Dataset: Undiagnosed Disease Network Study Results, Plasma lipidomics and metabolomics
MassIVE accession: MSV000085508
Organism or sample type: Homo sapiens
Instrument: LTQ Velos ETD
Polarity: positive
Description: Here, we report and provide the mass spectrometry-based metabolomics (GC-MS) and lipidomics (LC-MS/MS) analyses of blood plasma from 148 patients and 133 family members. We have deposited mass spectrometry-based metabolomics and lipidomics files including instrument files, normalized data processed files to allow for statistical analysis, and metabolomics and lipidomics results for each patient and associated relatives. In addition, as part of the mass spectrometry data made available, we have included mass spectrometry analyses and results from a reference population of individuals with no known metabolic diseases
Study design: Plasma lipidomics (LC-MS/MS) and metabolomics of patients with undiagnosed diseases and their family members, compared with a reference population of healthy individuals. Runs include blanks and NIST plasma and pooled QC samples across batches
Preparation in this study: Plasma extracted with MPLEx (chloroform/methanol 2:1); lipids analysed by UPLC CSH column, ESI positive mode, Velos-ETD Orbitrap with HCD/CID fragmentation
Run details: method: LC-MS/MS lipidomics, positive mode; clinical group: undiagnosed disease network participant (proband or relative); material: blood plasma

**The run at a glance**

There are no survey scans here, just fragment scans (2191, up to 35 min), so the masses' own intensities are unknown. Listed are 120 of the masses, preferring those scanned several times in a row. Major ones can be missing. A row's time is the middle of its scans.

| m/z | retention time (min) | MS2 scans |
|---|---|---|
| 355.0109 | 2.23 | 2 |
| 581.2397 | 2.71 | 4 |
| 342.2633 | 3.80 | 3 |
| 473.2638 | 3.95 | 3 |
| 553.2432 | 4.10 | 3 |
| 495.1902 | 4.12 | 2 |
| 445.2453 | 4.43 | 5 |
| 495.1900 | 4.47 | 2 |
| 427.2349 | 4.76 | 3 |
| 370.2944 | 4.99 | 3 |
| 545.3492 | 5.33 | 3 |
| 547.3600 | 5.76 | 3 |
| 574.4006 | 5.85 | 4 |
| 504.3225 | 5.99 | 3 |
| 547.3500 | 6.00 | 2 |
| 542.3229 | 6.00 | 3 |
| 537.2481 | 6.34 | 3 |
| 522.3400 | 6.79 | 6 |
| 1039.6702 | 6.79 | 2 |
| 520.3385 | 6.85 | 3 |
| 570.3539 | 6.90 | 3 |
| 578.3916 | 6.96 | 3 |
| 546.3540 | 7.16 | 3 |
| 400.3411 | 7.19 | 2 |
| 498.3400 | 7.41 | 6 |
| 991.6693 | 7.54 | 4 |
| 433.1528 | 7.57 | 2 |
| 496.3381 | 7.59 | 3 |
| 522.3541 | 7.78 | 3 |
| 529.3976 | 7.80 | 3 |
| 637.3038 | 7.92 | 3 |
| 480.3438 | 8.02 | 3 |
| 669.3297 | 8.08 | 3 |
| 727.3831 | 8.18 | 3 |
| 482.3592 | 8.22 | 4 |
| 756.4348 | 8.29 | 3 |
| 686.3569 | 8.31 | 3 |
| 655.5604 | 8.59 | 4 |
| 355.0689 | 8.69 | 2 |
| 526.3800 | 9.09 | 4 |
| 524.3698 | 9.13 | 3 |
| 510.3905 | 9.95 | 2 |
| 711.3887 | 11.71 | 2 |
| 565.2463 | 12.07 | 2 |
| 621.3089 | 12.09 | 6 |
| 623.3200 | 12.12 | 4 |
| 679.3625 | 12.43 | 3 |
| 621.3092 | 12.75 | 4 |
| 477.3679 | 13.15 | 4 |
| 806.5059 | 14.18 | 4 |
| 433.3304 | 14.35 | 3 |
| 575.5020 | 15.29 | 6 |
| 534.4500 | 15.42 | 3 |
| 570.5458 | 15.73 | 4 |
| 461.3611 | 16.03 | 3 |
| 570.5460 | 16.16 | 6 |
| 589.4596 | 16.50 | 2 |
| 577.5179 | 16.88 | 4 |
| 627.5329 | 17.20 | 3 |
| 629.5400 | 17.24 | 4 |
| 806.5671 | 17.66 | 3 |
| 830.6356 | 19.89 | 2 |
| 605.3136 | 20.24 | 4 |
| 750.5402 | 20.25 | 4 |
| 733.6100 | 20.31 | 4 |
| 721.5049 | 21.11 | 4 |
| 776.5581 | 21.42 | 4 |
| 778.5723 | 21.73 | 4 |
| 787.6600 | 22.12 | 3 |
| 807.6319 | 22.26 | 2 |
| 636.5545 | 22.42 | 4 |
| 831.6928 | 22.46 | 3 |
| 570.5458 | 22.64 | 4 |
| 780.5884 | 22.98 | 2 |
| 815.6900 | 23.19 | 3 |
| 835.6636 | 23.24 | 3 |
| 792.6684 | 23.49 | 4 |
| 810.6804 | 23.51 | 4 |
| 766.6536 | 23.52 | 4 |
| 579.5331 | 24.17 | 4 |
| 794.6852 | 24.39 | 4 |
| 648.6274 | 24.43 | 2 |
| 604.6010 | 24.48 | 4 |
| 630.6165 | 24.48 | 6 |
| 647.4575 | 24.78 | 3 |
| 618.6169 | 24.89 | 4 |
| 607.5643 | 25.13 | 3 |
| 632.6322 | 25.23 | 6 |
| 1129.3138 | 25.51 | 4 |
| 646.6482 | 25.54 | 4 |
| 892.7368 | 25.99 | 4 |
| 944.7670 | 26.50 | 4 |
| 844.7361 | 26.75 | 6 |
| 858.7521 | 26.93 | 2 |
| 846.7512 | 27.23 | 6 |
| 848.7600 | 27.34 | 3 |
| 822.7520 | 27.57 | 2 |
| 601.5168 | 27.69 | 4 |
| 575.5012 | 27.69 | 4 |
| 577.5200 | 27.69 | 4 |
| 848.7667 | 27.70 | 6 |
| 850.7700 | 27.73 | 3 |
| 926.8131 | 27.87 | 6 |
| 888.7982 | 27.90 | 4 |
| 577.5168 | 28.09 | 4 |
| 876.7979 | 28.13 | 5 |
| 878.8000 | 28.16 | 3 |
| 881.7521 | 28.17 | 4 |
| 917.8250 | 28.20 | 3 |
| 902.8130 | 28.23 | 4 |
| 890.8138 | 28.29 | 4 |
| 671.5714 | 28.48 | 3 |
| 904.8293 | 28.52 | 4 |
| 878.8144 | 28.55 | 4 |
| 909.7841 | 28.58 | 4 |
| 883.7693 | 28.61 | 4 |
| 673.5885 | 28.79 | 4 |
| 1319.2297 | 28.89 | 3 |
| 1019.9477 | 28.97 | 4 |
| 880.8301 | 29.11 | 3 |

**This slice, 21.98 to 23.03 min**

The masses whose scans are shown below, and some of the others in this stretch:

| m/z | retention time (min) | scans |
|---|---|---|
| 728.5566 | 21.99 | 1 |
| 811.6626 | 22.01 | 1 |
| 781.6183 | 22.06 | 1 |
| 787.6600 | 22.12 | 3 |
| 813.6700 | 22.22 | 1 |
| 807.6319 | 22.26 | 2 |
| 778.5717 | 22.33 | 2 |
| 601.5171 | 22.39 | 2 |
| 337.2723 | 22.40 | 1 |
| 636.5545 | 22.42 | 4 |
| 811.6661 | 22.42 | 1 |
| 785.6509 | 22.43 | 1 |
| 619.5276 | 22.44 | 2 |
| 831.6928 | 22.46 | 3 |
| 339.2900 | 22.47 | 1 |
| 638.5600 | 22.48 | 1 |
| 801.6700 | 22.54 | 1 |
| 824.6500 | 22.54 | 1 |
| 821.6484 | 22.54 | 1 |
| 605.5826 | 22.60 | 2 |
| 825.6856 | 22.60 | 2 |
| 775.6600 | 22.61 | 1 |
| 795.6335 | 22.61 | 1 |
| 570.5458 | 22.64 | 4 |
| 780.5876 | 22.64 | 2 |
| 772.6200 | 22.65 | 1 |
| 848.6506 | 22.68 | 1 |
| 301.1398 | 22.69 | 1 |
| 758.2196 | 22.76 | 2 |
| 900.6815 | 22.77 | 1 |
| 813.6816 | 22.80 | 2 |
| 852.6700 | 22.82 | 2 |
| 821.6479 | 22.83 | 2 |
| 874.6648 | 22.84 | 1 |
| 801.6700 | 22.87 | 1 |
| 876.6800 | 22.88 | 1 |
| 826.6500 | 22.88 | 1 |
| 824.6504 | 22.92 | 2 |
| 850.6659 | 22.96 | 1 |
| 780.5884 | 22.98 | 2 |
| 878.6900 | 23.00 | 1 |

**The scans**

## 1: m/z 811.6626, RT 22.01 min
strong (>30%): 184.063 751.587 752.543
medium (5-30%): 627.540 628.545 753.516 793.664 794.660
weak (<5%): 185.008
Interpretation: Likely the lipid SM 42:3;O2 (C47H91N2O6P, [M+H]+). This scan alone may not settle the call.
Annotated peaks: 751.587: C44H82NO6P+•; 628.545: C37H75NO4P+; 184.063: C11H8N2O+•

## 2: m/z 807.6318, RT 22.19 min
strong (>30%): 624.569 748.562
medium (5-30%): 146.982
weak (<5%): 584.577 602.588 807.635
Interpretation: Tentatively the lipid SM 40:2;O2 (C45H89N2O6P, [M+Na]+).
Annotated peaks: 807.635: C45H89N2NaO6P+ (precursor); 748.562: C42H80NNaO6P+ loss of C3H9N; 146.982: C2H5NaO4P+

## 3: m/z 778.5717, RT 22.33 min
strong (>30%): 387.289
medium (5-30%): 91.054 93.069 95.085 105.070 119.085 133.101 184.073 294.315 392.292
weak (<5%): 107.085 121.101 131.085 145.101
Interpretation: Ion formula C45H81NO7P+; adduct and structure open. Likely class: Glycerophospholipids.
Annotated peaks: 392.292: C20H43NO4P+; 387.289: C25H39O3+; 294.315: C20H40N+; 184.073: C5H15NO4P+; 145.101: C11H13+; 133.101: C10H13+; 131.085: C10H11+; 121.101: C9H13+; 119.085: C9H11+; 107.085: C8H11+; 105.070: C8H9+; 95.085: C7H11+; 93.069: C7H9+; 91.054: C7H7+

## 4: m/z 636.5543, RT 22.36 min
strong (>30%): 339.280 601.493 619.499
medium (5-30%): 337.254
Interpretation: Best ion formula, uncertain: C39H74NO5+. This scan alone may not settle the call. Some main peaks are unassigned, so the spectrum may be mixed.

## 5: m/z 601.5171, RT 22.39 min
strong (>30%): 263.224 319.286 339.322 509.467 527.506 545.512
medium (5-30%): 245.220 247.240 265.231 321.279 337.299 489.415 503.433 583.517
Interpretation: Best ion formula, uncertain: C39H69O4+. This scan alone may not settle the call.

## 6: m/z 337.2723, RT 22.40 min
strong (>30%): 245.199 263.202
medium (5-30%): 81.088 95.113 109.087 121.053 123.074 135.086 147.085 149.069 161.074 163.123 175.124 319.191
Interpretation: Best ion formula, uncertain: C21H37O3+. This scan alone may not settle the call. Some main peaks are unassigned, so the spectrum may be mixed.

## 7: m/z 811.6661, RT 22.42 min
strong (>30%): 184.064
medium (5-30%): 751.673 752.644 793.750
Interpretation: Likely the lipid SM 42:3;O2 (C47H91N2O6P, [M+H]+). This scan alone may not settle the call.

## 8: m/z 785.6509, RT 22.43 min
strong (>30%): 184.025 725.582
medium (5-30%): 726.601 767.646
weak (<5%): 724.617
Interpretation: Likely the lipid SM 40:2;O2 (C45H89N2O6P, [M+H]+). This scan alone may not settle the call.
Annotated peaks: 725.582: C43H82O6P+ loss of C2H8N2

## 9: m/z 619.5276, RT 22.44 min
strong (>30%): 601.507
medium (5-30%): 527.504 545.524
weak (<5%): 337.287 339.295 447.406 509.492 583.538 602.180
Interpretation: Likely inorganic or metal-containing ion.

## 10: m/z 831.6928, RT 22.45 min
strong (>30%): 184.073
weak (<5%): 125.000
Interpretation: Best ion formula, uncertain: C47H96N2O7P+.
Annotated peaks: 184.073: C5H15NO4P+

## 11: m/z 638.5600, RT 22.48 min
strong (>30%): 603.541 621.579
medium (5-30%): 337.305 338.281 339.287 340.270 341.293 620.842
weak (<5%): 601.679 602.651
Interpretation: Likely inorganic or metal-containing ion.

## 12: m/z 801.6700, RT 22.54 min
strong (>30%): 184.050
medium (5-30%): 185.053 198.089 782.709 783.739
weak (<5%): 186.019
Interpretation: Best ion formula, uncertain: C46H92N2O6P+. What was isolated is the M+2 isotope of that ion.

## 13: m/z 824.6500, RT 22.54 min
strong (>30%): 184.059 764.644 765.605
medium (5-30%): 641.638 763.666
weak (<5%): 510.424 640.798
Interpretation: Best ion formula, uncertain: C48H91NO7P+. Likely class: Glycerophospholipids. This scan alone may not settle the call.
Annotated peaks: 765.605: C45H84NO6P+•; 764.644: C47H89O5P+•

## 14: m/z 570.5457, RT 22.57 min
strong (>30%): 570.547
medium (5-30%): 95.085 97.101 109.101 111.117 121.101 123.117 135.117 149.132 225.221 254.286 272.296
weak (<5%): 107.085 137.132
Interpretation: Small ions: 149.132 C11H17+, 137.132 C10H17+, 135.117 C10H15+, 123.117 C9H15+, 121.101 C9H13+, 111.117 C8H15+, 109.101 C8H13+, 107.085 C8H11+, 97.101 C7H13+, 95.085 C7H11+.

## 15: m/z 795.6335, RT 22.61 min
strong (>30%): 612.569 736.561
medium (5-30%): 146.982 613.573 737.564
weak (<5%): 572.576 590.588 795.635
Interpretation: C44H89N2NaO6P+; most likely C44H89N2O6P as [M+Na]+. No structure assigned. Likely class: Sphingolipids.
Annotated peaks: 795.635: C44H89N2NaO6P+ (precursor); 736.561: C41H80NNaO6P+ loss of C3H9N; 146.982: C2H5NaO4P+

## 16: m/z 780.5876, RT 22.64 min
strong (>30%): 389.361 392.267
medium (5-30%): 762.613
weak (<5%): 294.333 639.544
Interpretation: Best ion formula, uncertain: C45H83NO7P+. This scan alone may not settle the call.
Annotated peaks: 639.544: C39H76O4P+; 389.361: C23H49O4+

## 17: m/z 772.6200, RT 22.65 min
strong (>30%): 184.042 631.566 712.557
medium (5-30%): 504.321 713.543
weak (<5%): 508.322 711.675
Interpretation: Best ion formula, uncertain: C44H87NO7P+. This scan alone may not settle the call.

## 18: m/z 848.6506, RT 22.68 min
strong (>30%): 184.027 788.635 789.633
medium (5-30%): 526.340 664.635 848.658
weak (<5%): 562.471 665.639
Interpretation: Best ion formula, uncertain: C50H91NO7P+. This scan alone may not settle the call.

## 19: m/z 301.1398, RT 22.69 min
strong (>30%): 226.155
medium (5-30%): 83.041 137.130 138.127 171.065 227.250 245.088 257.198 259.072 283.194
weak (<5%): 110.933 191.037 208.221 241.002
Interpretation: Best ion formula, uncertain: C16H22NaO4+. This scan alone may not settle the call.
Annotated peaks: 171.065: C8H11O4+
Ranked candidates for C16H22O4 [M+Na]+: Dibutyl phthalate, CCCCOC(=O)c1ccccc1C(=O)OCCCC: 0.30; none of these: 0.70

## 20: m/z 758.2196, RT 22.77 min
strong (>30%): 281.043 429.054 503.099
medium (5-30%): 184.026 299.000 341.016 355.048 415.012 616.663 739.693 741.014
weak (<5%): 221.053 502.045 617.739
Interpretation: Likely siloxane background ion. This scan alone may not settle the call.

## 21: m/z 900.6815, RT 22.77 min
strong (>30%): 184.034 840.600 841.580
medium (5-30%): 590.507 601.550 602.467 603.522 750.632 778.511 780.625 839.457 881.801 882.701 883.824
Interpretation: Best ion formula, uncertain: C54H95NO7P+. This scan alone may not settle the call.

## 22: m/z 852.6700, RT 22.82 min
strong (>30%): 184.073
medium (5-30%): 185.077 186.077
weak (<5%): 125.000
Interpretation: Best ion formula, uncertain: C50H93NO7P+. What was isolated is the M+2 isotope of that ion.

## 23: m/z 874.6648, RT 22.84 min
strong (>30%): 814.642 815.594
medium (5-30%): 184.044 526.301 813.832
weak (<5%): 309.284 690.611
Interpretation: Best ion formula, uncertain: C52H93NO7P+. This scan alone may not settle the call.
Annotated peaks: 815.594: C49H84O7P+ loss of C3H9N; 814.642: C50H89NO5P+ loss of C2H4O2

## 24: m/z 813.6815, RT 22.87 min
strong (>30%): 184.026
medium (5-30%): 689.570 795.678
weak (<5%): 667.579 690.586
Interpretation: Best ion formula, uncertain: C47H94N2O6P+. This scan alone may not settle the call.

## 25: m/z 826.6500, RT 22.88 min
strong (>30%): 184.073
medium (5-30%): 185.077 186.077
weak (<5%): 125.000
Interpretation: Tentatively the lipid PC O-40:4 (C48H90NO7P, [M+H]+). What was isolated is the M+2 isotope of that ion.

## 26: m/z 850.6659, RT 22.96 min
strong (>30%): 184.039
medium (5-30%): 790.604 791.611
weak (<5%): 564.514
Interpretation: Likely the lipid PC 42:3 (C50H94NO8P, [M+H-H2O]+). This scan alone may not settle the call.
Annotated peaks: 184.039: C11H6NO2+

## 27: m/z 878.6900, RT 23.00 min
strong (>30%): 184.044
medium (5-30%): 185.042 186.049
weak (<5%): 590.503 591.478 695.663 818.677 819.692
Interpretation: Best ion formula, uncertain: C52H95NO7P+. What was isolated is the M+2 isotope of that ion.

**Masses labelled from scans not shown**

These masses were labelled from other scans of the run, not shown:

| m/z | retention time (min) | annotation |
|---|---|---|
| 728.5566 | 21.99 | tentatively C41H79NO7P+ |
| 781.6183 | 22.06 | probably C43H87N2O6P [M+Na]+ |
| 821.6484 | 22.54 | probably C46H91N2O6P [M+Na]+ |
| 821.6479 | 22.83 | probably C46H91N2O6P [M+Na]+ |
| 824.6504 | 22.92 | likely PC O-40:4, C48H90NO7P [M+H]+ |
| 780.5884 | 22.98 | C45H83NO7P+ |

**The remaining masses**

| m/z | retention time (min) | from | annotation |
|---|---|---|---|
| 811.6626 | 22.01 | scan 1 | likely SM 42:3;O2, C47H91N2O6P [M+H]+ |
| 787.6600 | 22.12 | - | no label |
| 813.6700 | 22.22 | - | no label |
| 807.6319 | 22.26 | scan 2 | tentatively SM 40:2;O2, C45H89N2O6P [M+Na]+ |
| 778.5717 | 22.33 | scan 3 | C45H81NO7P+ |
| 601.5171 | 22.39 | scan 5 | tentatively C39H69O4+ |
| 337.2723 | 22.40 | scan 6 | tentatively C21H37O3+ (the spectrum may be mixed) |
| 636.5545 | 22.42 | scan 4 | tentatively C39H74NO5+ (the spectrum may be mixed) |
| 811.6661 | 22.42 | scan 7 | likely SM 42:3;O2, C47H91N2O6P [M+H]+ |
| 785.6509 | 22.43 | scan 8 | likely SM 40:2;O2, C45H89N2O6P [M+H]+ |
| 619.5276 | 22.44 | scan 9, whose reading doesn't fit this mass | no label |
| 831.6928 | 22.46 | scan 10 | tentatively C47H96N2O7P+ |
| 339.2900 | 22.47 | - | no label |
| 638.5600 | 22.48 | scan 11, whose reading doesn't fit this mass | no label |
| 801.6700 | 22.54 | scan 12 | perhaps an isotope peak of C46H92N2O6P+ |
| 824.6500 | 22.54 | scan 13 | tentatively C48H91NO7P+ |
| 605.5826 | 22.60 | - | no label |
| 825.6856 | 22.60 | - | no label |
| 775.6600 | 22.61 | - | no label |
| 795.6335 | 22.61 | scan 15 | probably C44H89N2O6P [M+Na]+ |
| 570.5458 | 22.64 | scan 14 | no label |
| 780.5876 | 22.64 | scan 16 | tentatively C45H83NO7P+ |
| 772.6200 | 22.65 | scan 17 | tentatively C44H87NO7P+ |
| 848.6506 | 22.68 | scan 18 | tentatively C50H91NO7P+ |
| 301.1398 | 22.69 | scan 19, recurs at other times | tentatively C16H22NaO4+ (perhaps background, or a peak's tail) |
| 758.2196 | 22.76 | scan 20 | probably a siloxane background ion |
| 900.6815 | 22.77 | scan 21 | tentatively C54H95NO7P+ |
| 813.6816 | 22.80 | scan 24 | tentatively C47H94N2O6P+ |
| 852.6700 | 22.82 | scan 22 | perhaps an isotope peak of C50H93NO7P+ |
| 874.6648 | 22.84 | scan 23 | tentatively C52H93NO7P+ |
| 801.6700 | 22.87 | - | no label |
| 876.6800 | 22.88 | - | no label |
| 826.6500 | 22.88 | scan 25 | perhaps an isotope peak of C48H91NO7P+ |
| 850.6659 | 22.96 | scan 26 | likely PC 42:3, C50H94NO8P [M+H-H2O]+ |
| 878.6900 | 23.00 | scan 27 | perhaps an isotope peak of C52H95NO7P+ |